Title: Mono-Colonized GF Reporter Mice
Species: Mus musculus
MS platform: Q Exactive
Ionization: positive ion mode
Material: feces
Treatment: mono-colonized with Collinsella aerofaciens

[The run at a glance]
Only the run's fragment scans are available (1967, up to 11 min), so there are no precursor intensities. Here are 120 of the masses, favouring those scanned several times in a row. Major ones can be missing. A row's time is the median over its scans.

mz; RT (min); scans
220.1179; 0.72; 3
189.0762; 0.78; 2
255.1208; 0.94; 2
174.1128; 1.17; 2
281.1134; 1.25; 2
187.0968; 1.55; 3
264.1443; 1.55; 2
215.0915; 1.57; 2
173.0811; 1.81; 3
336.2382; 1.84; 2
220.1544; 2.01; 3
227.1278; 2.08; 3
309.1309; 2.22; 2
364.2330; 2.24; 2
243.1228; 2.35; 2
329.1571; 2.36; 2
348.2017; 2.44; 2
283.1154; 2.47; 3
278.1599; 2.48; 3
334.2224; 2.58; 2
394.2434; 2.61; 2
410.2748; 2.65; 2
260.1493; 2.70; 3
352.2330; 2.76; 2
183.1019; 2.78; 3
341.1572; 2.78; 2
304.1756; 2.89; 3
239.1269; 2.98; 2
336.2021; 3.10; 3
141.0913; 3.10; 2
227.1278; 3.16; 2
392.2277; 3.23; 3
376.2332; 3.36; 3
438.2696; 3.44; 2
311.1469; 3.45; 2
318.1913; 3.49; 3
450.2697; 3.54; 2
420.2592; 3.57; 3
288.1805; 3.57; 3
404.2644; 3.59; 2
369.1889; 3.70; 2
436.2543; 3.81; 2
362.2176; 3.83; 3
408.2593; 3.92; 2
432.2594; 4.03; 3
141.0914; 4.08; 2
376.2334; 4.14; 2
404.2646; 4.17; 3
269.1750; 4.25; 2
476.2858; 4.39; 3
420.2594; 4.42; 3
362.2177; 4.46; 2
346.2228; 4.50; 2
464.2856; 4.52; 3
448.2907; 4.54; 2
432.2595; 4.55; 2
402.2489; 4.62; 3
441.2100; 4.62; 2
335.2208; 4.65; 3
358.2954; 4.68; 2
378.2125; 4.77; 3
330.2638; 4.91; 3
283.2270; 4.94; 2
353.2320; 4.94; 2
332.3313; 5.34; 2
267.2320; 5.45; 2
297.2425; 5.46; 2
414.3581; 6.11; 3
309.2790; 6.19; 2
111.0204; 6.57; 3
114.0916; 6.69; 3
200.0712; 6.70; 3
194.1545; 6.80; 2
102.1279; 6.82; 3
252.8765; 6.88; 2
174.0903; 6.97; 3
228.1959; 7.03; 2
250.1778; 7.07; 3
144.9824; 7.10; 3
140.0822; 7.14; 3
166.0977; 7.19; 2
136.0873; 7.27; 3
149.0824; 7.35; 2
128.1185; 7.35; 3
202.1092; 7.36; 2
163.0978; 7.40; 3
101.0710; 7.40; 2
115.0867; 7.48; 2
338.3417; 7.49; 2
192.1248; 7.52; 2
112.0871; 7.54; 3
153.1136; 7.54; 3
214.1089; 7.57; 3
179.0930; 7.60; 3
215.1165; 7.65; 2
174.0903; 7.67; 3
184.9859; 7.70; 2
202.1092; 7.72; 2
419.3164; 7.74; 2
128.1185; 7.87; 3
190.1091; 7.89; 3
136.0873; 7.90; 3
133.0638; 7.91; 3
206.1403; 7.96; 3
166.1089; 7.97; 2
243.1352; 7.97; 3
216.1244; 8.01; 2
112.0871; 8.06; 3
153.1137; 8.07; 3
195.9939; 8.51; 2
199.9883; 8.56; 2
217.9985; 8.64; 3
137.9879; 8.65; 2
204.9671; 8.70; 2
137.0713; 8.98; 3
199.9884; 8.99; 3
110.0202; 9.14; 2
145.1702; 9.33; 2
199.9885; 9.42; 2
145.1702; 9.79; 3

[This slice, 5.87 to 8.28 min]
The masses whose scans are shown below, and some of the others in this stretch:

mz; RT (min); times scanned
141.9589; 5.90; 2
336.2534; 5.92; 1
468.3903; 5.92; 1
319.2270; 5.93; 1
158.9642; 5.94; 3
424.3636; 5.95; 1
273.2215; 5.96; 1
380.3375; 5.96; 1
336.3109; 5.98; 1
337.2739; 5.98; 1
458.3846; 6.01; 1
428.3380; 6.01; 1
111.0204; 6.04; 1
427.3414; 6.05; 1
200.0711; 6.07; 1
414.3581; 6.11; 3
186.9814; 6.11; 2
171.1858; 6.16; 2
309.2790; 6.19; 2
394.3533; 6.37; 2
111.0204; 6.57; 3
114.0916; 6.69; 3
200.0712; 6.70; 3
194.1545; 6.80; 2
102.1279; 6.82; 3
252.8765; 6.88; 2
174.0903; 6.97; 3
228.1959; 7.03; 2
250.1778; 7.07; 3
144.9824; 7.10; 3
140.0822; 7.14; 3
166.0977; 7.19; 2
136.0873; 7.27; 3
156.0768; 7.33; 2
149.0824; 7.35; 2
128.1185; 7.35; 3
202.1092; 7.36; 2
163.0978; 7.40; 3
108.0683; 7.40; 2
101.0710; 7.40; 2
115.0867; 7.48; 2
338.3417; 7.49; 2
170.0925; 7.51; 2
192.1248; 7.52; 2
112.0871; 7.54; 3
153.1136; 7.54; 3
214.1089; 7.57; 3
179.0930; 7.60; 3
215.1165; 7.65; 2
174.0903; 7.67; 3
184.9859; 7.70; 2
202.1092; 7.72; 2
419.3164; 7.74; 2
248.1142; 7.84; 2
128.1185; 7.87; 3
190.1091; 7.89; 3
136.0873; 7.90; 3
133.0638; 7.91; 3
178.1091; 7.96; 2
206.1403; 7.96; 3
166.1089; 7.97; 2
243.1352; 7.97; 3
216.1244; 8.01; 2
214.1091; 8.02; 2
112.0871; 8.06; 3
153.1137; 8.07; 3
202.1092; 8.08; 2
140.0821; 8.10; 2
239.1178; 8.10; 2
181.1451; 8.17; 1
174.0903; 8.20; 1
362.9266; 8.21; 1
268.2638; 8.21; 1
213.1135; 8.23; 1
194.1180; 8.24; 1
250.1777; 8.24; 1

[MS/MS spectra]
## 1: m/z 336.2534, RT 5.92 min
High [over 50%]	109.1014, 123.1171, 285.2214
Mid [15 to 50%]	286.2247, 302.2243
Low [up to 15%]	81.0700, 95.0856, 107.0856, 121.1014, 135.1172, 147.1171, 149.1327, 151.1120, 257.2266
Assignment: Likely formula C20H30O3 ([M+NH4]+, ion C20H34NO3+). Confidence 0.82.
Peak assignments: 81.0700 C6H9+ | 95.0856 C7H11+ | 107.0856 C8H11+ | 109.1014 C8H13+ | 123.1171 C9H15+ | 135.1172 C10H15+ | 147.1171 C11H15+ (C9H19NO3 lost) | 149.1327 C11H17+ (C9H17NO3 lost) | 151.1120 C10H15O+ (C10H19NO2 lost) | 257.2266 C19H29+ (CH5NO3 lost) | 302.2243 C20H30O2+•

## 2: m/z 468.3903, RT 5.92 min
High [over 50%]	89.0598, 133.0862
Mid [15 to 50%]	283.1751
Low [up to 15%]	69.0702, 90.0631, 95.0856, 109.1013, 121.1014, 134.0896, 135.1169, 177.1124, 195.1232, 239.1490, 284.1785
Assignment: Likely formula C24H50O7 ([M+NH4]+, ion C24H54NO7+). Confidence 0.83.
Ranked candidates for C24H50O7 [M+NH4]+: Hexaethylene glycol monododecyl ether, CCCCCCCCCCCCOCCOCCOCCOCCOCCOCCO, p=38% | CCCCCCCCCCC(C)OCCOCCOCCOCCOCCOCCO (in silico), p=5% | none of these, p=57%
Peak assignments: 283.1751 C12H27O7+ (C12H27N lost)

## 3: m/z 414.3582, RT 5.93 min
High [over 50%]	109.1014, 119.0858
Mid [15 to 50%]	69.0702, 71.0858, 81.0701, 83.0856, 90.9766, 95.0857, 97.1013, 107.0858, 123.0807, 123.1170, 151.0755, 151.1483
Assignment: Likely formula C24H44O4 ([M+NH4]+, ion C24H48NO4+). A better scan would help confirm this. Confidence 0.92.
Peak assignments: 69.0702 C5H9+ | 71.0858 C5H11+ | 81.0701 C6H9+ | 83.0856 C6H11+ | 95.0857 C7H11+ | 97.1013 C7H13+ | 107.0858 C8H11+ | 109.1014 C8H13+ | 119.0858 C9H11+ | 123.1170 C9H15+ | 151.0755 C9H11O2+ | 151.1483 C11H19+

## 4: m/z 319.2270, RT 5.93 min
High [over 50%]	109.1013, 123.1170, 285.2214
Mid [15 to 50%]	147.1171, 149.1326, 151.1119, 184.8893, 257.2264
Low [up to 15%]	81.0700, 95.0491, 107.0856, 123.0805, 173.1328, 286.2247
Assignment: Elutes with scan 1, and together they fit one molecule, C20H30O3, as [M+NH4]+ there and [M+H]+ here. That would make the ion C20H31O3+.
Peak assignments: 81.0700 C6H9+ | 95.0491 C6H7O+ | 107.0856 C8H11+ | 109.1013 C8H13+ | 123.1170 C9H15+ (C11H16O3 lost) | 147.1171 C11H15+ (C9H16O3 lost) | 149.1326 C11H17+ (C9H14O3 lost) | 151.1119 C10H15O+ (C10H16O2 lost) | 173.1328 C13H17+ (C7H14O3 lost) | 257.2264 C19H29+ (CH2O3 lost)

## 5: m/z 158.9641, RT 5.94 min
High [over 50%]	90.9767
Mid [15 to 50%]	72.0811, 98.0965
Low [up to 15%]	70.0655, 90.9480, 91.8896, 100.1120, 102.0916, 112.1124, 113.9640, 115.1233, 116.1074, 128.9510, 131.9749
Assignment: Reads as salt cluster ion. A better scan would help confirm this. Confidence 0.78.

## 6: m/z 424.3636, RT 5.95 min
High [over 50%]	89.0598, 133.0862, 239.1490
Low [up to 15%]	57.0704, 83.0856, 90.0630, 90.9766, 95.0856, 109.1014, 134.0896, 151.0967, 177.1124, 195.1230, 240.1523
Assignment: [M+NH4]+ of C22H46O6; probably Laureth-5, CCCCCCCCCCCCOCCOCCOCCOCCOCCO or a near isomer. Confidence 0.78. Likely class: Organooxygen compounds.
Ranked candidates for C22H46O6 [M+NH4]+: Laureth-5, CCCCCCCCCCCCOCCOCCOCCOCCOCCO, p=49% | CCCCCCCCCCC(C)OCCOCCOCCOCCOCCO, p=17% | CCCCCCCCCC(CC)OCCOCCOCCOCCOCCO, p=9% | CCCCCCCC(CCCC)OCCOCCOCCOCCOCCO, p=4% | none of these, p=21%
Peak assignments: 151.0967 C6H15O4+ | 195.1230 C8H19O5+ | 239.1490 C10H23O6+ (C12H27N lost)

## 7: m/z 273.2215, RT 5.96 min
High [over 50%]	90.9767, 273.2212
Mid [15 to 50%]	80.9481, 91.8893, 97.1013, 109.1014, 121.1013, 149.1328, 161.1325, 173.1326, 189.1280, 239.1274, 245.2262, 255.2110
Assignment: Best ion formula, uncertain: C19H29O+. Confidence 0.82.
Peak assignments: 97.1013 C7H13+ (C12H16O lost) | 109.1014 C8H13+ (C11H16O lost) | 149.1328 C11H17+ (C8H12O lost) | 161.1325 C12H17+ (C7H12O lost) | 173.1326 C13H17+ (C6H12O lost) | 189.1280 C13H17O+ (C6H12 lost) | 245.2262 C18H29+ (CO lost) | 255.2110 C19H27+ (H2O lost) | 273.2212 precursor

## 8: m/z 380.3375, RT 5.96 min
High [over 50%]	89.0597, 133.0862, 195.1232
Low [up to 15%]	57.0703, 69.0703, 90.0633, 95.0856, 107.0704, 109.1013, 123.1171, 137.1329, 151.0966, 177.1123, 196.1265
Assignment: Tentatively 3,6,9,12-Tetraoxatetracosan-1-ol, CCCCCCCCCCCCOCCOCCOCCOCCO or a related isomer (C20H42O5, [M+NH4]+). Confidence 0.69.
Peak assignments: 57.0703 C4H9+ | 95.0856 C7H11+ | 107.0704 C4H11O3+ | 109.1013 C8H13+ | 123.1171 C9H15+ | 151.0966 C6H15O4+ | 195.1232 C8H19O5+ (C12H27N lost)

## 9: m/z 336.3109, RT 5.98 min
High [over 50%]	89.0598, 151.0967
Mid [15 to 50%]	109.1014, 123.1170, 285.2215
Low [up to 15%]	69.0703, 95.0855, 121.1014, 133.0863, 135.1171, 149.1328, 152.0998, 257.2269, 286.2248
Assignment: [M+NH4]+ of C18H38O4; probably Triethylene Glycol Monododecyl Ether, CCCCCCCCCCCCOCCOCCOCCO or a near isomer. Confidence 0.81. Likely class: Organooxygen compounds.
Ranked candidates for C18H38O4 [M+NH4]+: Triethylene Glycol Monododecyl Ether, CCCCCCCCCCCCOCCOCCOCCO, p=50% | none of these, p=50%
Peak assignments: 69.0703 C5H9+ | 95.0855 C7H11+ | 109.1014 C8H13+ | 123.1170 C9H15+ | 135.1171 C10H15+ | 149.1328 C11H17+ | 151.0967 C6H15O4+ (C12H27N lost)

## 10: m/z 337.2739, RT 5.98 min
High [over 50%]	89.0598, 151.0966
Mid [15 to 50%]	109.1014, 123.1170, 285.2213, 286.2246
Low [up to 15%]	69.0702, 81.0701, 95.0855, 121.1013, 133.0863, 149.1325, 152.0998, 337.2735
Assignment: Composition C21H37O3+; not identified further. Confidence 0.99.
Peak assignments: 69.0702 C5H9+ | 81.0701 C6H9+ | 95.0855 C7H11+ | 109.1014 C8H13+ | 123.1170 C9H15+ | 149.1325 C11H17+ (C10H20O3 lost) | 285.2213 C20H29O+ | 337.2735 precursor

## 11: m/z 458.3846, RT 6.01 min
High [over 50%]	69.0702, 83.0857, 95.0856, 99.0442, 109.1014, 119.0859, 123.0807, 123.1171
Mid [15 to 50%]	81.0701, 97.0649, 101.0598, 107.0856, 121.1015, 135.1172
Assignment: Likely formula C26H48O5 ([M+NH4]+, ion C26H52NO5+). Confidence 0.82.
Peak assignments: 69.0702 C5H9+ | 81.0701 C6H9+ | 83.0857 C6H11+ | 95.0856 C7H11+ | 97.0649 C6H9O+ | 99.0442 C5H7O2+ | 101.0598 C5H9O2+ | 107.0856 C8H11+ | 109.1014 C8H13+ | 119.0859 C9H11+ | 123.1171 C9H15+ | 135.1172 C10H15+

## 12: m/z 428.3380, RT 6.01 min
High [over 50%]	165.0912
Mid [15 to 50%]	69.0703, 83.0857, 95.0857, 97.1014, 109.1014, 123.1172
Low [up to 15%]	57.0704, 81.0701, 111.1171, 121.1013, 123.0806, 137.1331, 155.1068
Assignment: Likely formula C24H42O5 ([M+NH4]+, ion C24H46NO5+). A better scan would help confirm this. Confidence 0.75.
Peak assignments: 57.0704 C4H9+ | 69.0703 C5H9+ | 81.0701 C6H9+ | 83.0857 C6H11+ | 95.0857 C7H11+ | 97.1014 C7H13+ | 109.1014 C8H13+ | 111.1171 C8H15+ | 123.1172 C9H15+ | 137.1331 C10H17+ | 155.1068 C9H15O2+ | 165.0912 C10H13O2+

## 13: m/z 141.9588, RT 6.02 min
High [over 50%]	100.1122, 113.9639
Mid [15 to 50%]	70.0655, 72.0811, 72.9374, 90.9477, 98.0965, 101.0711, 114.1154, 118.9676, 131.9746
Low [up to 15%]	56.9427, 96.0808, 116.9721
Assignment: Neutral losses: CO to 113.9639.

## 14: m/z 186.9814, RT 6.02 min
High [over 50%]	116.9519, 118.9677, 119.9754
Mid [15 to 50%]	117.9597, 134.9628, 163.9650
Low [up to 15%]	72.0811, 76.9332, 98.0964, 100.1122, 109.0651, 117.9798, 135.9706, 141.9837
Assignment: Reads as inorganic or metal-containing ion. Confidence 0.80.

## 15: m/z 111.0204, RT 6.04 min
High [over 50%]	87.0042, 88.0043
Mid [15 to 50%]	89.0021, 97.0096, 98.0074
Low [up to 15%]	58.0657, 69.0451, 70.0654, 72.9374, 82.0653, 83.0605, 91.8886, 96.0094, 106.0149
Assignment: Unassigned.

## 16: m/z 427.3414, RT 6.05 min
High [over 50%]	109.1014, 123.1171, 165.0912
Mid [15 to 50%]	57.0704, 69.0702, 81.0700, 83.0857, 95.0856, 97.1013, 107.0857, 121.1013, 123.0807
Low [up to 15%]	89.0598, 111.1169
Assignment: Best ion formula, uncertain: C25H47O5+. Confidence 0.52.
Peak assignments: 57.0704 C4H9+ | 69.0702 C5H9+ | 81.0700 C6H9+ | 83.0857 C6H11+ | 95.0856 C7H11+ | 97.1013 C7H13+ | 107.0857 C8H11+ | 109.1014 C8H13+ | 111.1169 C8H15+ | 123.1171 C9H15+ | 165.0912 C10H13O2+

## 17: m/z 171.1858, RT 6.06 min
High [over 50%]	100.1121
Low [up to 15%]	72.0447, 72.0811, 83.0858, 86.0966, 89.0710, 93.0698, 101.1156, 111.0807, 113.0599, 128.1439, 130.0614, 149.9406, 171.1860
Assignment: Likely formula C10H22N2 ([M+H]+, ion C10H23N2+). Confidence 0.89.
Peak assignments: 72.0811 C4H10N+ (C6H13N lost) | 83.0858 C6H11+ (C4H12N2 lost) | 86.0966 C5H12N+ (C5H11N lost) | 100.1121 C6H14N+ (C4H9N lost) | 128.1439 C8H18N+ (C2H5N lost) | 171.1860 precursor

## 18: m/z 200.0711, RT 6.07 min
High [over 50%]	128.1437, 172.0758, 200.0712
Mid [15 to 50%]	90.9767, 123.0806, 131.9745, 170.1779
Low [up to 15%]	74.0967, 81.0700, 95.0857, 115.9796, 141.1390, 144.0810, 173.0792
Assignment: Best ion formula, uncertain: C12H10NO2+. This spectrum alone may not be enough to confirm it. Some main peaks are unassigned, so the spectrum may be mixed.

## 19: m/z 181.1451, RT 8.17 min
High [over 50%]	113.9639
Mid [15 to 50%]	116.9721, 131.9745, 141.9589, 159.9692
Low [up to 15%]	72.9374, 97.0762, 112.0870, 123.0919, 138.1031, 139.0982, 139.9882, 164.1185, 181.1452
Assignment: Composition C9H17N4+; not identified further. Another ion of the same compound would help confirm this. Some main peaks are unassigned, so the spectrum may be mixed.

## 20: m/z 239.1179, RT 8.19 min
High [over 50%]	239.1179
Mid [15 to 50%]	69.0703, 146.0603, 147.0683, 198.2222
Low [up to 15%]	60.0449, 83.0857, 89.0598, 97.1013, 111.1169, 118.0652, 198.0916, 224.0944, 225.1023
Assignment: Best ion formula, uncertain: C15H15N2O+. A better scan would help confirm this. Confidence 0.82.
Peak assignments: 60.0449 C2H6NO+ (C13H9N lost) | 69.0703 C5H9+ (C10H6N2O lost) | 118.0652 C8H8N+ (C7H7NO lost) | 146.0603 C9H8NO+ (C6H7N lost) | 147.0683 C9H9NO+• | 198.0916 C13H12NO+ (C2H3N lost) | 224.0944 C14H12N2O+• | 225.1023 C14H13N2O+ (CH2 lost) | 239.1179 precursor

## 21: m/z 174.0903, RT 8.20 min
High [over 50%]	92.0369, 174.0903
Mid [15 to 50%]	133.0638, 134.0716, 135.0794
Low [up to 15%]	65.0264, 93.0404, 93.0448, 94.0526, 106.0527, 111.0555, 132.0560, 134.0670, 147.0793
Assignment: Neutral losses: HCN to 147.0793.

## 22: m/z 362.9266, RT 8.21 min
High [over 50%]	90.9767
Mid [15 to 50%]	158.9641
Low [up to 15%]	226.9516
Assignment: Reads as salt cluster ion. Confidence 0.94.

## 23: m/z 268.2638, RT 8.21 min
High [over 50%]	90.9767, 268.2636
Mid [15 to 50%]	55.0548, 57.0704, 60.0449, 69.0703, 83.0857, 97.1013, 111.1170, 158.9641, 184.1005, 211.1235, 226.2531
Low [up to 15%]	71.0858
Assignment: Best ion formula, uncertain: C17H34NO+. Confidence 0.80.
Ranked candidates for C17H33NO [M+H]+: N-[(E)-pentadec-2-enyl]acetamide, CCCCCCCCCCCCC=CCNC(C)=O, p=37% | none of these, p=63%
Peak assignments: 55.0548 C4H7+ | 57.0704 C4H9+ | 60.0449 C2H6NO+ | 69.0703 C5H9+ (C12H25NO lost) | 71.0858 C5H11+ (C12H23NO lost) | 83.0857 C6H11+ (C11H23NO lost) | 97.1013 C7H13+ (C10H21NO lost) | 111.1170 C8H15+ (C9H19NO lost) | 226.2531 C15H32N+ (C2H2O lost) | 268.2636 precursor

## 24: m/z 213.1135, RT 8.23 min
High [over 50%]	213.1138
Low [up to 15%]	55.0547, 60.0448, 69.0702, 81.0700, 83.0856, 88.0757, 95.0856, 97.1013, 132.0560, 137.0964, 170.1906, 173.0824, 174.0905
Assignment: Best ion formula, uncertain: C12H13N4+. Another ion of the same compound would help confirm this.

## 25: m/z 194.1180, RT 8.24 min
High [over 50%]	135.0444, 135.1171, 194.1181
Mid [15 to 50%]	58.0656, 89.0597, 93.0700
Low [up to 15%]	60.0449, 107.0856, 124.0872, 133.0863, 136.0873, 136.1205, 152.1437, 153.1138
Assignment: Best ion formula, uncertain: C11H16NO2+. A better scan would help confirm this. Confidence 0.76.
Ranked candidates: (3-carboxyphenyl)methyl-trimethylazanium, C[N+](C)(C)Cc1cccc(C(=O)O)c1 as [M]+, p=24% | (4-carboxyphenyl)methyl-trimethylazanium, C[N+](C)(C)Cc1ccc(C(=O)O)cc1 as [M]+, p=13% | 1,3-Benzodioxolylbutanamine, CCC(N)Cc1ccc2c(c1)OCO2 as [M+H]+, p=5% | none of these, p=58%
Peak assignments: 58.0656 C3H8N+ (C8H8O2 lost) | 60.0449 C2H6NO+ (C9H10O lost) | 93.0700 C7H9+ (C4H7NO2 lost) | 107.0856 C8H11+ (C3H5NO2 lost) | 135.0444 C8H7O2+ (C3H9N lost) | 135.1171 C10H15+ (CHNO2 lost) | 194.1181 precursor

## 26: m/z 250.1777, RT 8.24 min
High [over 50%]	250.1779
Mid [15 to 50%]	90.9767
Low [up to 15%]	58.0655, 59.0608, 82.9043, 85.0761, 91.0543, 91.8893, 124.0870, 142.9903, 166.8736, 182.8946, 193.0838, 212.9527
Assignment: Best ion formula, uncertain: C13H25NNaO2+. Another ion of the same compound would help confirm this.

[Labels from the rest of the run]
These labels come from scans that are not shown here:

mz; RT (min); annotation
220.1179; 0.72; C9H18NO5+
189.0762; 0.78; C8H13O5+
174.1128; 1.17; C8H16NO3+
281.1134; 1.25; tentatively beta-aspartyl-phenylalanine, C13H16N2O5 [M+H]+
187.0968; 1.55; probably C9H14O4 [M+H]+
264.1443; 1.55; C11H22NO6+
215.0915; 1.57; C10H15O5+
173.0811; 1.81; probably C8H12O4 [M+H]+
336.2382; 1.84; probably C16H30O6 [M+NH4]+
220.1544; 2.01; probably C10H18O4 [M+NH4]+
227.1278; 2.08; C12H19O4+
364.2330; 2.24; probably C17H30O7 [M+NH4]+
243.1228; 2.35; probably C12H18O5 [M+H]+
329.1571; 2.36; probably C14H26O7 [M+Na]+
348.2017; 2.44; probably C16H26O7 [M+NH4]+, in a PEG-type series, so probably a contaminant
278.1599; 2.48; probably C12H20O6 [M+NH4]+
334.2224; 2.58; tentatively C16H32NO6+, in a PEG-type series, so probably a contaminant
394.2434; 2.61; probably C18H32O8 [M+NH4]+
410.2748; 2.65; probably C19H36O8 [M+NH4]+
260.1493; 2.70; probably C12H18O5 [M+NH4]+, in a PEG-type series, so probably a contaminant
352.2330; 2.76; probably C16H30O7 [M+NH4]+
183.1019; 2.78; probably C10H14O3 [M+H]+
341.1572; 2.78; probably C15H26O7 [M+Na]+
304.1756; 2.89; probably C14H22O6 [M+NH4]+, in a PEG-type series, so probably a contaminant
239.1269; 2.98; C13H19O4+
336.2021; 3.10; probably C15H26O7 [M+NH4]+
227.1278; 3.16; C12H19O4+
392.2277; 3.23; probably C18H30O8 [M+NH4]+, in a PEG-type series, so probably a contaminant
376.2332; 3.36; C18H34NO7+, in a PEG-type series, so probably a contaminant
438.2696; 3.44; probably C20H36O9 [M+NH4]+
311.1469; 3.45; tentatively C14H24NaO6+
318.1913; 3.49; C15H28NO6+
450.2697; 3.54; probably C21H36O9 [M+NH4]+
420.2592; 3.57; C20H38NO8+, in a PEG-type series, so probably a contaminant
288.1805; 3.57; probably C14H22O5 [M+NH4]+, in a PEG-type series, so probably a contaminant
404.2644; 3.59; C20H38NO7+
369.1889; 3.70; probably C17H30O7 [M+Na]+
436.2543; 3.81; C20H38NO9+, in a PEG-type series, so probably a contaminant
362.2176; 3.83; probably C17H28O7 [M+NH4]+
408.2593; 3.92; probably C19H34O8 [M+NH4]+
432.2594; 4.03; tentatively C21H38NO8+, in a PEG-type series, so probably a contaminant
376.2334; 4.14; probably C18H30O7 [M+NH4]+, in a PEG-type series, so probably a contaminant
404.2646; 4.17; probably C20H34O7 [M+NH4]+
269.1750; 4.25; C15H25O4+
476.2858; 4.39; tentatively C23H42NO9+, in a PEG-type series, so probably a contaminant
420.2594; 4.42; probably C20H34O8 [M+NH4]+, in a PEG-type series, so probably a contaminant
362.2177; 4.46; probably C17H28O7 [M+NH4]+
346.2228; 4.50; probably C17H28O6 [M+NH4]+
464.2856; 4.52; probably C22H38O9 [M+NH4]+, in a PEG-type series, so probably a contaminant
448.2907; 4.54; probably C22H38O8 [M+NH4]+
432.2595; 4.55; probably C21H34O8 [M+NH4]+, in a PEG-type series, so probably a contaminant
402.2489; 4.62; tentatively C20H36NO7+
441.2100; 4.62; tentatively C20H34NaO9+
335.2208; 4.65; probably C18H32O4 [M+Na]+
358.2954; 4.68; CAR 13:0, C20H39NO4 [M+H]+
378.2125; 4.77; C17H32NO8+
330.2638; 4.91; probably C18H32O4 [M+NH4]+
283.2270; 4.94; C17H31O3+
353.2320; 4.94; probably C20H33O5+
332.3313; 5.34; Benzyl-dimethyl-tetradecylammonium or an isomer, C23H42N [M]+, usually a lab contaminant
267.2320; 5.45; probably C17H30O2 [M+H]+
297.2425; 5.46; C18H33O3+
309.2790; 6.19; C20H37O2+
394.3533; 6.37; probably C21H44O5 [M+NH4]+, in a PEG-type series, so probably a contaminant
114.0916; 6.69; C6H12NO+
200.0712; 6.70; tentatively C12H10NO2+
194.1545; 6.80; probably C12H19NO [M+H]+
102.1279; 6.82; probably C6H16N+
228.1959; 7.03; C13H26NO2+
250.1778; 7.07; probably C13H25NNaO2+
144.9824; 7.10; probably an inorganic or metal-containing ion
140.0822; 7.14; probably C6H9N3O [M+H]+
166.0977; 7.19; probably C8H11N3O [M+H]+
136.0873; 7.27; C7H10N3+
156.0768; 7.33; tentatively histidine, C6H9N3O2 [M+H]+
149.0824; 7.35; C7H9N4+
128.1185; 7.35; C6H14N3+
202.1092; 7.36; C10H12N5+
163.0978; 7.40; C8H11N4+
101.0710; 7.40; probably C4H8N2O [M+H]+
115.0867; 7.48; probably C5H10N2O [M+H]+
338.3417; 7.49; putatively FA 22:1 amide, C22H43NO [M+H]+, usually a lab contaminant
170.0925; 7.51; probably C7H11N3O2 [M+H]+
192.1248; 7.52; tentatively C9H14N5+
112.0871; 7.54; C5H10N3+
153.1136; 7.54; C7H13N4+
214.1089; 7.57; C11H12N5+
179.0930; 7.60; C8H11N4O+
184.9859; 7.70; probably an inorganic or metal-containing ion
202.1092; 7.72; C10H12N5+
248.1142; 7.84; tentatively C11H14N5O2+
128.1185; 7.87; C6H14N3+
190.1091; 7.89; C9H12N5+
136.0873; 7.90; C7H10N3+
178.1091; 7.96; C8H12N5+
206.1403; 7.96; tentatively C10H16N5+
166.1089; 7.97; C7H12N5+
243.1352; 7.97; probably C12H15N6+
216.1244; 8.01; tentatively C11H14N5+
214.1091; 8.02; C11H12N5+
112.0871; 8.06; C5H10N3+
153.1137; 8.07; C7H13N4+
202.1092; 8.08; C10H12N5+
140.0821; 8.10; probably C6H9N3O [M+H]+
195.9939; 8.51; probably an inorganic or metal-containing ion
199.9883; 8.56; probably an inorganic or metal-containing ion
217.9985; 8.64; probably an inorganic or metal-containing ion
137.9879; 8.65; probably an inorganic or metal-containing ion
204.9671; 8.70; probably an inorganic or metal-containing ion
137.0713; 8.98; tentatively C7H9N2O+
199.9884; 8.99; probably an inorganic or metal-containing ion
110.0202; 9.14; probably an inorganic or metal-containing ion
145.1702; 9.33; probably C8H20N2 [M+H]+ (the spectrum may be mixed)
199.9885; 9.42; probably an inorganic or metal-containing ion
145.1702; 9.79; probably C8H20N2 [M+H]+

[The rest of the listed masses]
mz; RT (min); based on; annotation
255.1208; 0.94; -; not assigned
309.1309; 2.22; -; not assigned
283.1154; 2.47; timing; probably [M+Na]+ of the molecule that gives 278.1599 (C12H20O6)
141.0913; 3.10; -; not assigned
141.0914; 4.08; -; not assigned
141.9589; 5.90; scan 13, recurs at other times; not assigned (perhaps background, or a peak's tail)
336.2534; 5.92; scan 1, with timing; probably [M+NH4]+ of the molecule that gives 319.2270 (C20H30O3)
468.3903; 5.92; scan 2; probably C24H50O7 [M+NH4]+, in a PEG-type series, so probably a contaminant
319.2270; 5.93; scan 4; probably C20H30O3 [M+H]+
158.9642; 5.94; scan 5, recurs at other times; probably a salt cluster ion (perhaps background, or a peak's tail)
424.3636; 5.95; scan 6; likely Laureth-5 or an isomer, C22H46O6 [M+NH4]+, usually a lab contaminant
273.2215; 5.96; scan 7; tentatively C19H29O+
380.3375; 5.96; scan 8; tentatively 3,6,9,12-Tetraoxatetracosan-1-ol or an isomer, C20H42O5 [M+NH4]+, usually a lab contaminant
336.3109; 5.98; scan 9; likely Triethylene Glycol Monododecyl Ether or an isomer, C18H38O4 [M+NH4]+, usually a lab contaminant
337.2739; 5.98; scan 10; C21H37O3+
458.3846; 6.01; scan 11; probably C26H48O5 [M+NH4]+
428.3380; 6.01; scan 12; probably C24H42O5 [M+NH4]+
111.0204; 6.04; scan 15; not assigned
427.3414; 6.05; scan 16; tentatively C25H47O5+
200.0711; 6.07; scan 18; tentatively C12H10NO2+ (the spectrum may be mixed)
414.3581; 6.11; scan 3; probably C24H44O4 [M+NH4]+
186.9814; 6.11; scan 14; probably an inorganic or metal-containing ion
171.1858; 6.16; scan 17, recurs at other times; probably C10H22N2 [M+H]+ (perhaps background, or a peak's tail)
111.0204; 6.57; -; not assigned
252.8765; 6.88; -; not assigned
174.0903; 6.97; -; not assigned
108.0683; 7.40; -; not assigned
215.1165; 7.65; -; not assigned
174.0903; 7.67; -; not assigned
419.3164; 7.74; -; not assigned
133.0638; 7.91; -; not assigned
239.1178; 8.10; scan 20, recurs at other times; tentatively C15H15N2O+ (perhaps background, or a peak's tail)
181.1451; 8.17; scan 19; probably C9H17N4+ (the spectrum may be mixed)
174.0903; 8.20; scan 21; not assigned
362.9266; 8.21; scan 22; probably a salt cluster ion
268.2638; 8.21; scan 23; tentatively C17H34NO+
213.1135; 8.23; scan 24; tentatively C12H13N4+
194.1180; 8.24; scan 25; tentatively C11H16NO2+
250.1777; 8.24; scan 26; tentatively C13H25NNaO2+

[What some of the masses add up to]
- At 2.48 min, 2 masses probably come from one molecule, C12H20O6: 278.1599 [M+NH4]+ and 283.1154 [M+Na]+.
- At 5.93 min, 2 masses probably come from one molecule, C20H30O3: 319.2270 [M+H]+ and 336.2534 [M+NH4]+.